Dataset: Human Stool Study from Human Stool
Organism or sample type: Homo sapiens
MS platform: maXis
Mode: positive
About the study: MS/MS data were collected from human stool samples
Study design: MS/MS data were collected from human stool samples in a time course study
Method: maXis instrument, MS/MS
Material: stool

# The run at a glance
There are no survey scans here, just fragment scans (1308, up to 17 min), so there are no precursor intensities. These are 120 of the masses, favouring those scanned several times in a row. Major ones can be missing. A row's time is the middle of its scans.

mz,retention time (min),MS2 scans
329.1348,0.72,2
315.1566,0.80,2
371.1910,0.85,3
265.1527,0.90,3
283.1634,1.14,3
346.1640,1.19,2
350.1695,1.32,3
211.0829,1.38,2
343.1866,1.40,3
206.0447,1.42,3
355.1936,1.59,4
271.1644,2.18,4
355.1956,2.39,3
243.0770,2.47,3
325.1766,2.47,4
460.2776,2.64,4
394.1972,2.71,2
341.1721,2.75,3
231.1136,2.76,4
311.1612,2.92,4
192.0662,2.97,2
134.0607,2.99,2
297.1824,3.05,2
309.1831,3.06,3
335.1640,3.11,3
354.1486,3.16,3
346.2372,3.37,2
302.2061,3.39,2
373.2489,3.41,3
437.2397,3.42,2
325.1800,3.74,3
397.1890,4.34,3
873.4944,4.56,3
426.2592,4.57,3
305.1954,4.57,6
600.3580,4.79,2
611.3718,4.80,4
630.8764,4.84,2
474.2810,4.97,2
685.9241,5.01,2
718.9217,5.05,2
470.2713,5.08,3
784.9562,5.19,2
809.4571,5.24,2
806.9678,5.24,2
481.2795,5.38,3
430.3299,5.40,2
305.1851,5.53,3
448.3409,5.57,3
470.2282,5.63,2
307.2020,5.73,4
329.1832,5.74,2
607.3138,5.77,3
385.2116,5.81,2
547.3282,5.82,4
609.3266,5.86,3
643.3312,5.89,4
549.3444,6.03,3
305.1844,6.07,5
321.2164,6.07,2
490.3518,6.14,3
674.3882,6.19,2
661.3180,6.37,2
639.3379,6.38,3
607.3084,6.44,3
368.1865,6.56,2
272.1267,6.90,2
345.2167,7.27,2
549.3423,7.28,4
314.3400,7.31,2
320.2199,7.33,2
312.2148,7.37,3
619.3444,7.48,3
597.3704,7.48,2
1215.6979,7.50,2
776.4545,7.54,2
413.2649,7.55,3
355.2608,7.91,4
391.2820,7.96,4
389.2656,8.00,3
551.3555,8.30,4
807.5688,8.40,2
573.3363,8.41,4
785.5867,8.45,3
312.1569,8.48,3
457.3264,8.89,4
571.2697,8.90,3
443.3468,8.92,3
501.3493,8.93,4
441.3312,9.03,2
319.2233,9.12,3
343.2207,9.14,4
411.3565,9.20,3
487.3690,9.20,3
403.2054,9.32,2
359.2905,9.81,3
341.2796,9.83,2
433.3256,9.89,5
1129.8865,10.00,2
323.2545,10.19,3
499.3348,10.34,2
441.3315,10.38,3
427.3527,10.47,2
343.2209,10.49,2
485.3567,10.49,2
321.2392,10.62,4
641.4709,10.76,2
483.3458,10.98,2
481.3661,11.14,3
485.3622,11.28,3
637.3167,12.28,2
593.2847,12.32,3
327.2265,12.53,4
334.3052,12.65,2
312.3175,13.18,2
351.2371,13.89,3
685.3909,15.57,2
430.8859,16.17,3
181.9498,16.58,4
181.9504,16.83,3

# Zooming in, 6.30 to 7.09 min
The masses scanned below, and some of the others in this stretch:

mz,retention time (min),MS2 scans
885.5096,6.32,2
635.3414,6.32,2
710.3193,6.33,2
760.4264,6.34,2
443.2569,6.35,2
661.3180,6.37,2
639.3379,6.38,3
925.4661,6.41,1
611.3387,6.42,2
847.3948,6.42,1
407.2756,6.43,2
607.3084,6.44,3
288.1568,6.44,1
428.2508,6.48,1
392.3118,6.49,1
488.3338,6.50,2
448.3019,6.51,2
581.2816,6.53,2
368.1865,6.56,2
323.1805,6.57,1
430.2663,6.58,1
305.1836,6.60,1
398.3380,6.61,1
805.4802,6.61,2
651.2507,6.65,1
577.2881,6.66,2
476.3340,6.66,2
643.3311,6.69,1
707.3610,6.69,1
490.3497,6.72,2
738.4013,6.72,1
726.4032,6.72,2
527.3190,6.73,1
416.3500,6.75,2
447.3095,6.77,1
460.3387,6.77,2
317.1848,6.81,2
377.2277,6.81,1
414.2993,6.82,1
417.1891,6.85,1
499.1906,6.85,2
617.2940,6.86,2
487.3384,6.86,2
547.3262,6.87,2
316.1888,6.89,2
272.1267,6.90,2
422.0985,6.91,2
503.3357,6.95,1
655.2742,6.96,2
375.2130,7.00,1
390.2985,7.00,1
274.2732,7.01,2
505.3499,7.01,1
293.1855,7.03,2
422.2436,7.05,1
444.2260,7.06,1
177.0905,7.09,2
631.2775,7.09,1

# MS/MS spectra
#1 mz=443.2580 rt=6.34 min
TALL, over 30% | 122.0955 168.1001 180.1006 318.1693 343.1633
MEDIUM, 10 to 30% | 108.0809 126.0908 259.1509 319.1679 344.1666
Small ions: 122.0955 C8H12N+, 108.0809 C7H10N+.

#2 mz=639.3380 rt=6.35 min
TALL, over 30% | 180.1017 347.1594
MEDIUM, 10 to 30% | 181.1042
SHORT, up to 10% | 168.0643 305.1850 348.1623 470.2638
Likely formula C34H46N4O8 ([M+H]+, ion C34H47N4O8+). Likely class: Tetrapyrroles and derivatives.
Peak assignments: 168.0643 = C8H10NO3+ | 180.1017 = C10H14NO2+ | 305.1850 = C17H25N2O3+

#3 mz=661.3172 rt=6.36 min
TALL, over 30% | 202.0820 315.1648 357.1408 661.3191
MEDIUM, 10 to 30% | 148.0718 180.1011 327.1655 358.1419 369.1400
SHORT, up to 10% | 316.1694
Comes out with scan 2, and together they fit one molecule, C34H46N4O8, as [M+H]+ there and [M+Na]+ here. So this ion is probably C34H46N4NaO8+.
Peak assignments: 180.1011 = C10H14NO2+ | 661.3191 = precursor

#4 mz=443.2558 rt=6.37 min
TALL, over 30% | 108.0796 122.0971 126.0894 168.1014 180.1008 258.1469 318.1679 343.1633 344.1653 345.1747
Small ions: 108.0796 C7H10N+.

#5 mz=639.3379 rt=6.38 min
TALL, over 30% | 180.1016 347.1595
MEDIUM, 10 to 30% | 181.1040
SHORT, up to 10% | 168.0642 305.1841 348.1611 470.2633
Likely formula C34H46N4O8 ([M+H]+, ion C34H47N4O8+). Likely class: Tetrapyrroles and derivatives.
Peak assignments: 168.0642 = C8H10NO3+ | 180.1016 = C10H14NO2+ | 305.1841 = C17H25N2O3+

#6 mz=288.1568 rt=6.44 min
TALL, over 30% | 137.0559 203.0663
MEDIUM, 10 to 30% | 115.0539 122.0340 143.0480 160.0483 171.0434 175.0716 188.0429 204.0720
Ion formula probably C17H22NO3+. Much of the strong signal is not assigned to this ion.

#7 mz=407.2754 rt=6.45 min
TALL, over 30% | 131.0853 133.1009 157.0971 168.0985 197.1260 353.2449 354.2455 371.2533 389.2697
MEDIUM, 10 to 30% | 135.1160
Composition C24H39O5+; not identified further. Much of the strong signal is not assigned to this ion.

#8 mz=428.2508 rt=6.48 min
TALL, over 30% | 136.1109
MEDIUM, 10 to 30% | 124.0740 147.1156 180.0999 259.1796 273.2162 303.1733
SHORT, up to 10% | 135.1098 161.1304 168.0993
Small ions: 147.1156 C11H15+, 136.1109 C9H14N+.

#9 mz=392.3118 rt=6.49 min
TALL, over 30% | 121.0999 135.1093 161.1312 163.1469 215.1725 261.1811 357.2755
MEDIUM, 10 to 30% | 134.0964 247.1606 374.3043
Ion formula probably C24H42NO3+. Much of the strong signal is not assigned to this ion.

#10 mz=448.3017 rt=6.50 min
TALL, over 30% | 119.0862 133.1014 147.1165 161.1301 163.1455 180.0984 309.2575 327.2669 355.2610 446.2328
Ion formula probably C26H42NO5+.
Peak assignments: 133.1014 = C10H13+ | 147.1165 = C11H15+ | 309.2575 = C23H33+ | 327.2669 = C23H35O+ | 355.2610 = C24H35O2+

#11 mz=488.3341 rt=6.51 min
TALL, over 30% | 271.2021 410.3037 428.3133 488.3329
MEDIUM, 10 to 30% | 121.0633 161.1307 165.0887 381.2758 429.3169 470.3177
Likely formula C29H45NO5 ([M+H]+, ion C29H46NO5+). Likely class: Steroids and steroid derivatives.
Peak assignments: 121.0633 = C8H9O+ | 161.1307 = C12H17+ | 165.0887 = C10H13O2+ | 271.2021 = C19H27O+ | 381.2758 = C26H37O2+ | 410.3037 = C27H40NO2+ | 428.3133 = C27H42NO3+ | 488.3329 = precursor

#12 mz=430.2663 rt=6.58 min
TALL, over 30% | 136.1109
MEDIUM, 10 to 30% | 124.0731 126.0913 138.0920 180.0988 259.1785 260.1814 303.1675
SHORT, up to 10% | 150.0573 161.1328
Small ions: 136.1109 C9H14N+, 126.0913 C7H12NO+.

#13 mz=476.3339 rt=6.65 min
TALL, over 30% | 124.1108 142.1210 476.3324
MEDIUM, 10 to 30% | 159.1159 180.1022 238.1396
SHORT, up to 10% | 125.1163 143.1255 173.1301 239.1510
Ion formula probably C28H46NO5+.
Peak assignments: 124.1108 = C8H14N+ | 142.1210 = C8H16NO+ | 159.1159 = C12H15+ | 173.1301 = C13H17+ | 239.1510 = C13H21NO3+• | 476.3324 = precursor

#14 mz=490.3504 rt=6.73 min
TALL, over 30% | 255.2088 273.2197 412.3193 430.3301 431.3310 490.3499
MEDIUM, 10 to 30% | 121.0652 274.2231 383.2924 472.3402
Likely formula C29H47NO5 ([M+H]+, ion C29H48NO5+). Likely class: Steroids and steroid derivatives.
Peak assignments: 255.2088 = C19H27+ | 273.2197 = C19H29O+ | 383.2924 = C26H39O2+ | 412.3193 = C27H42NO2+ | 430.3301 = C27H44NO3+ | 472.3402 = C29H46NO4+ | 490.3499 = precursor
Ranked candidates for C29H47NO5 [M+H]+: 15% CC(=O)OC1CC(CO)CNC12OC1CC3C4CCC5CC(O)CCC5(C)C4CCC3(C)C1C2C (in silico) | 3% CC(=O)OC1CCC2(C)C(CCC3C2CCC2(C)C3CC3OC4(NCC(CO)CC4O)C(C)C32)C1 (in silico) | 82% other

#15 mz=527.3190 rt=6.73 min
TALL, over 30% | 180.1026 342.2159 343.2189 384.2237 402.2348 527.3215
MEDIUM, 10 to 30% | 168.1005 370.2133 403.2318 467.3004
Ion formula probably C29H43N4O5+. A better scan would help confirm this.
Peak assignments: 168.1005 = C9H14NO2+ | 342.2159 = C20H28N3O2+ | 370.2133 = C26H28NO+ | 384.2237 = C22H30N3O3+ | 402.2348 = C22H32N3O4+ | 403.2318 = C21H31N4O4+ | 467.3004 = C27H39N4O3+ | 527.3215 = precursor

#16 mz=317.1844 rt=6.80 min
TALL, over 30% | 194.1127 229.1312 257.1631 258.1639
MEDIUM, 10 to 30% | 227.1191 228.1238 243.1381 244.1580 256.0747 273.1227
Likely formula C18H24N2O3 ([M+H]+, ion C18H25N2O3+).

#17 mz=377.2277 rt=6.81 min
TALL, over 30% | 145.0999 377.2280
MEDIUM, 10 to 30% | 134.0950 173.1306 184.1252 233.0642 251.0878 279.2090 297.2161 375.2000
Small ions: 145.0999 C11H13+, 134.0950 C9H12N+.

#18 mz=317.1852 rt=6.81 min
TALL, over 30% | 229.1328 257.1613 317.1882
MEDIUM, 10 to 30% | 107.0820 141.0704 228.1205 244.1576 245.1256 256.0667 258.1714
Ion formula probably C18H25N2O3+. A better scan would help confirm this.
Peak assignments: 229.1328 = C14H17N2O+ | 245.1256 = C14H17N2O2+ | 257.1613 = C16H21N2O+ | 258.1714 = C16H22N2O+•

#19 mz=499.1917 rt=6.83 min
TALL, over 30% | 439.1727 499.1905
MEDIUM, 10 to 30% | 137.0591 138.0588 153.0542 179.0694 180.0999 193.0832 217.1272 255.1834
Ion formula probably C25H32NaO9+. A better scan would help confirm this.

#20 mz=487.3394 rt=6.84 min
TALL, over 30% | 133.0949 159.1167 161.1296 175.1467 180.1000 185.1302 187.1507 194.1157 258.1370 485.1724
Composition C30H47O5+; not identified further.

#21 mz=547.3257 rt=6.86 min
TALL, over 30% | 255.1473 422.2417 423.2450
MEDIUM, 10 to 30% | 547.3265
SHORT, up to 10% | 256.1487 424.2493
Likely formula C32H42N4O4 ([M+H]+, ion C32H43N4O4+). Likely class: Tetrapyrroles and derivatives.
Peak assignments: 255.1473 = C16H19N2O+ | 422.2417 = C25H32N3O3+ | 547.3265 = precursor

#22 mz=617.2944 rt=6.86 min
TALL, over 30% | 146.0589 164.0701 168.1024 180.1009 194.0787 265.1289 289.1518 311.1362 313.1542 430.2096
Likely formula C34H40N4O7 ([M+H]+, ion C34H41N4O7+). A better scan would help confirm this.
Peak assignments: 146.0589 = C9H8NO+ | 164.0701 = C9H10NO2+ | 180.1009 = C10H14NO2+ | 289.1518 = C16H21N2O3+ | 311.1362 = C18H19N2O3+ | 430.2096 = C26H28N3O3+
Ranked candidates for C34H40N4O7 [M+H]+: 10% C=CC1=C(C)C(Cc2[nH]c(C3c4[nH]c(Cc5[nH]c(C=O)c(C)c5CC)c(C)c4C(O)C3C(=O)O)c(CCC(=O)O)c2C)NC1=O (in silico) | 90% other

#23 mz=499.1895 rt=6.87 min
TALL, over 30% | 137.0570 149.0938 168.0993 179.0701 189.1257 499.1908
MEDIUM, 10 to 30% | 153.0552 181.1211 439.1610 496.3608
Ion formula probably C25H32NaO9+. A better scan would help confirm this.

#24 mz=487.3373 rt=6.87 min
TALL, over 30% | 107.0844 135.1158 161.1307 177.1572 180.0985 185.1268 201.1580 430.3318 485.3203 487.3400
Ion formula probably C30H47O5+.

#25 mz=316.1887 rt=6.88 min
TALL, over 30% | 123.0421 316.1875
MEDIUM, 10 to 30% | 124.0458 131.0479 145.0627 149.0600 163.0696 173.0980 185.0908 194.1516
Likely formula C19H25NO3 ([M+H]+, ion C19H26NO3+).

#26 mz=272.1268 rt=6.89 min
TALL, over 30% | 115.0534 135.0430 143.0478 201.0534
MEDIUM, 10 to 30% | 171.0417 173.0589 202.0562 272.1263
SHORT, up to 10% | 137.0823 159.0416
[M+H]+ of Piperyline (C16H17NO3); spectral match. O=C(C=CC=Cc1ccc2c(c1)OCO2)N1CCCC1. Belongs to Organoheterocyclic compounds > Benzodioxoles.
Peak assignments: 115.0534 = C9H7+ | 135.0430 = C8H7O2+ | 143.0478 = C10H7O+ | 171.0417 = C11H7O2+ | 173.0589 = C11H9O2+ | 201.0534 = C12H9O3+ | 272.1263 = precursor

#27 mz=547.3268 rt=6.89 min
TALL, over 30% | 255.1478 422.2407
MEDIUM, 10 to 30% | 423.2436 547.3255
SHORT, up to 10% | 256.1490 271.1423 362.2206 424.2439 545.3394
Likely formula C32H42N4O4 ([M+H]+, ion C32H43N4O4+). Likely class: Tetrapyrroles and derivatives.
Peak assignments: 255.1478 = C16H19N2O+ | 271.1423 = C16H19N2O2+ | 362.2206 = C23H28N3O+ | 422.2407 = C25H32N3O3+ | 547.3255 = precursor

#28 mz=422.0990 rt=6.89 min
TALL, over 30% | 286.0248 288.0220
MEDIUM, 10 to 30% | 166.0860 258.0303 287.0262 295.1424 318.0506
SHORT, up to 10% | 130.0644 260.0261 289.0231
[M+H]+ of C20H20ClNO7, probably O-Des[2-aminoethyl]-O-carboxymethyl dehydroamlodipine, CCOC(=O)c1c(COCC(=O)O)nc(C)c(C(=O)OC)c1-c1ccccc1Cl. Likely class: Benzene and substituted derivatives.
Peak assignments: 130.0644 = C9H8N+ | 166.0860 = C9H12NO2+ | 258.0303 = C14H9ClNO2+ | 286.0248 = C15H9ClNO3+ | 318.0506 = C16H13ClNO4+
Ranked candidates for C20H20ClNO7 [M+H]+: 85% O-Des[2-aminoethyl]-O-carboxymethyl dehydroamlodipine, CCOC(=O)c1c(COCC(=O)O)nc(C)c(C(=O)OC)c1-c1ccccc1Cl | 15% other

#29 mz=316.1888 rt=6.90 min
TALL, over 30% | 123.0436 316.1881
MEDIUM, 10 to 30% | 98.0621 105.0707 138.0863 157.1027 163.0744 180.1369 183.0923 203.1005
Likely formula C19H25NO3 ([M+H]+, ion C19H26NO3+). Much of the strong signal is not assigned to this ion.

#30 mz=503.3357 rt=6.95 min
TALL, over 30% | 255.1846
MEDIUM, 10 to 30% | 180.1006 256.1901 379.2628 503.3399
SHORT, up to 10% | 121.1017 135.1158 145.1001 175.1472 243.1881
Small ions: 145.1001 C11H13+, 135.1158 C10H15+.

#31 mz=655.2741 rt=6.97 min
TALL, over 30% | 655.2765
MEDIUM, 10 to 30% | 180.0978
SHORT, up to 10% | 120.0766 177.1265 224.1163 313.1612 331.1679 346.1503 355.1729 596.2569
Losses from the precursor: C12H20O10 to 331.1679.

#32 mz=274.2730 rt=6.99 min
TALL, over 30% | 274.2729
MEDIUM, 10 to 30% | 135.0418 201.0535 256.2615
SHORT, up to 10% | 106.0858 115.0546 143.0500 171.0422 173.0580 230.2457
Ion formula probably C16H36NO2+.

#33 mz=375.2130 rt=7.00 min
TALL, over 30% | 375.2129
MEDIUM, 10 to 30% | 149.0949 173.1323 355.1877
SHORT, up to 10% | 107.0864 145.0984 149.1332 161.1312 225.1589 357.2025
Ion formula probably C20H32NaO5+. A better scan would help confirm this.

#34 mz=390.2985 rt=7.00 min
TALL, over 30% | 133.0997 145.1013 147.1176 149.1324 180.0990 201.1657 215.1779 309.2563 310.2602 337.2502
Ion formula probably C24H40NO3+. A better scan would help confirm this.

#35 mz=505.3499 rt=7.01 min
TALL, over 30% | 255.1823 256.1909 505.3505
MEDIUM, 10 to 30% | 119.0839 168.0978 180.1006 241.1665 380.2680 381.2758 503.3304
Unknown.

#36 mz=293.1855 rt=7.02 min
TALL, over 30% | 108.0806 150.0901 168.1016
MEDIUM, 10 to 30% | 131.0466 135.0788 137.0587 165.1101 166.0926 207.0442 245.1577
Likely formula C16H24N2O3 ([M+H]+, ion C16H25N2O3+). A better scan would help confirm this.
Peak assignments: 108.0806 = C7H10N+ | 135.0788 = C9H11O+ | 137.0587 = C8H9O2+ | 150.0901 = C9H12NO+ | 168.1016 = C9H14NO2+

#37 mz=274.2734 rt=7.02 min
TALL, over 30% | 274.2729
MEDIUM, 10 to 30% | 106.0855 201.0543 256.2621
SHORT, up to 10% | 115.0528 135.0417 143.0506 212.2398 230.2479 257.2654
Ion formula probably C16H36NO2+.

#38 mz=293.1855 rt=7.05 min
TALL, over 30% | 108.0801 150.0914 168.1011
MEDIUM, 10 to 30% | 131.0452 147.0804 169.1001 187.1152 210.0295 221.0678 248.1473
Likely formula C16H24N2O3 ([M+H]+, ion C16H25N2O3+). A better scan would help confirm this.
Peak assignments: 108.0801 = C7H10N+ | 131.0452 = C4H7N2O3+ | 147.0804 = C10H11O+ | 150.0914 = C9H12NO+ | 168.1011 = C9H14NO2+ | 169.1001 = C13H13+

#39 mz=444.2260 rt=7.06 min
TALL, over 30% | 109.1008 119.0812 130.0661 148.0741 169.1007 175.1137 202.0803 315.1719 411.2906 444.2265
Small ions: 169.1007 C13H13+, 109.1008 C8H13+.

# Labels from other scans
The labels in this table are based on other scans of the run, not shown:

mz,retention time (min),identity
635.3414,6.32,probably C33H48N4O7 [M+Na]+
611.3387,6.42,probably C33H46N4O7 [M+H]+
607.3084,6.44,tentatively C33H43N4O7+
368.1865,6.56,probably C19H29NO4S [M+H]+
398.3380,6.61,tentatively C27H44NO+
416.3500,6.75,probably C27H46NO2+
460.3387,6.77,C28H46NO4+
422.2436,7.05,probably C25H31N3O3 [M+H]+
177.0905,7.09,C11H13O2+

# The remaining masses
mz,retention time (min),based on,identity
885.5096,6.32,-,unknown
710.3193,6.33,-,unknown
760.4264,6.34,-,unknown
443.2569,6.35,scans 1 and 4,unknown
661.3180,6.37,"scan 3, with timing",probably [M+Na]+ of the molecule that gives 639.3379 (C34H46N4O8)
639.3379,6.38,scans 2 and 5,probably C34H46N4O8 [M+H]+
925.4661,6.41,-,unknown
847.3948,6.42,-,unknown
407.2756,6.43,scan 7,probably C24H39O5+ (the spectrum may be mixed)
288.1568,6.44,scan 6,tentatively C17H22NO3+ (the spectrum may be mixed)
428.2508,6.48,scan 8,unknown
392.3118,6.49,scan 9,tentatively C24H42NO3+ (the spectrum may be mixed)
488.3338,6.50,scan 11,probably C29H45NO5 [M+H]+
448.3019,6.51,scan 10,tentatively C26H42NO5+
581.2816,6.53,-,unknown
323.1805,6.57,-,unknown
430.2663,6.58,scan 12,unknown
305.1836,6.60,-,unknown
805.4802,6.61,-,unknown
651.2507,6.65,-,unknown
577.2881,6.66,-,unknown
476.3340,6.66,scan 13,tentatively C28H46NO5+
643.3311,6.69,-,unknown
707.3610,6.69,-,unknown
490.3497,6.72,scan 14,probably C29H47NO5 [M+H]+
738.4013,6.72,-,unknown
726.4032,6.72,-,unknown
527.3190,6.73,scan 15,tentatively C29H43N4O5+
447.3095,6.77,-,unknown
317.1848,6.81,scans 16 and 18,probably C18H24N2O3 [M+H]+
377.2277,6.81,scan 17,unknown
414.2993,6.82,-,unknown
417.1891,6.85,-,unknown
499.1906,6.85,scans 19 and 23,tentatively C25H32NaO9+
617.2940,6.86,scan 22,probably C34H40N4O7 [M+H]+
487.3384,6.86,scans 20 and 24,probably C30H47O5+
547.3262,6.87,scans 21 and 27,probably C32H42N4O4 [M+H]+
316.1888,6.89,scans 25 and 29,probably C19H25NO3 [M+H]+
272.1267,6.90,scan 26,"putatively Piperyline, C16H17NO3 [M+H]+"
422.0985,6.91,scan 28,"likely O-Des[2-aminoethyl]-O-carboxymethyl dehydroamlodipine, C20H20ClNO7 [M+H]+"
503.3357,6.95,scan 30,unknown
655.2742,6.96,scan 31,unknown
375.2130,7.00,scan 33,tentatively C20H32NaO5+
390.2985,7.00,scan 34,tentatively C24H40NO3+
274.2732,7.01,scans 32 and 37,tentatively C16H36NO2+
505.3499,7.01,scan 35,unknown
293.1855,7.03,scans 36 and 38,probably C16H24N2O3 [M+H]+
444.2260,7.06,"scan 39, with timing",probably [M+Na]+ of the molecule that gives 422.2436 (C25H31N3O3)
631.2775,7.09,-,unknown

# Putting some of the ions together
- At 6.38 min, 2 masses probably come from one molecule, C34H46N4O8: 639.3379 [M+H]+ and 661.3180 [M+Na]+.
- At 7.05 min, 2 masses probably come from one molecule, C25H31N3O3: 422.2436 [M+H]+ and 444.2260 [M+Na]+.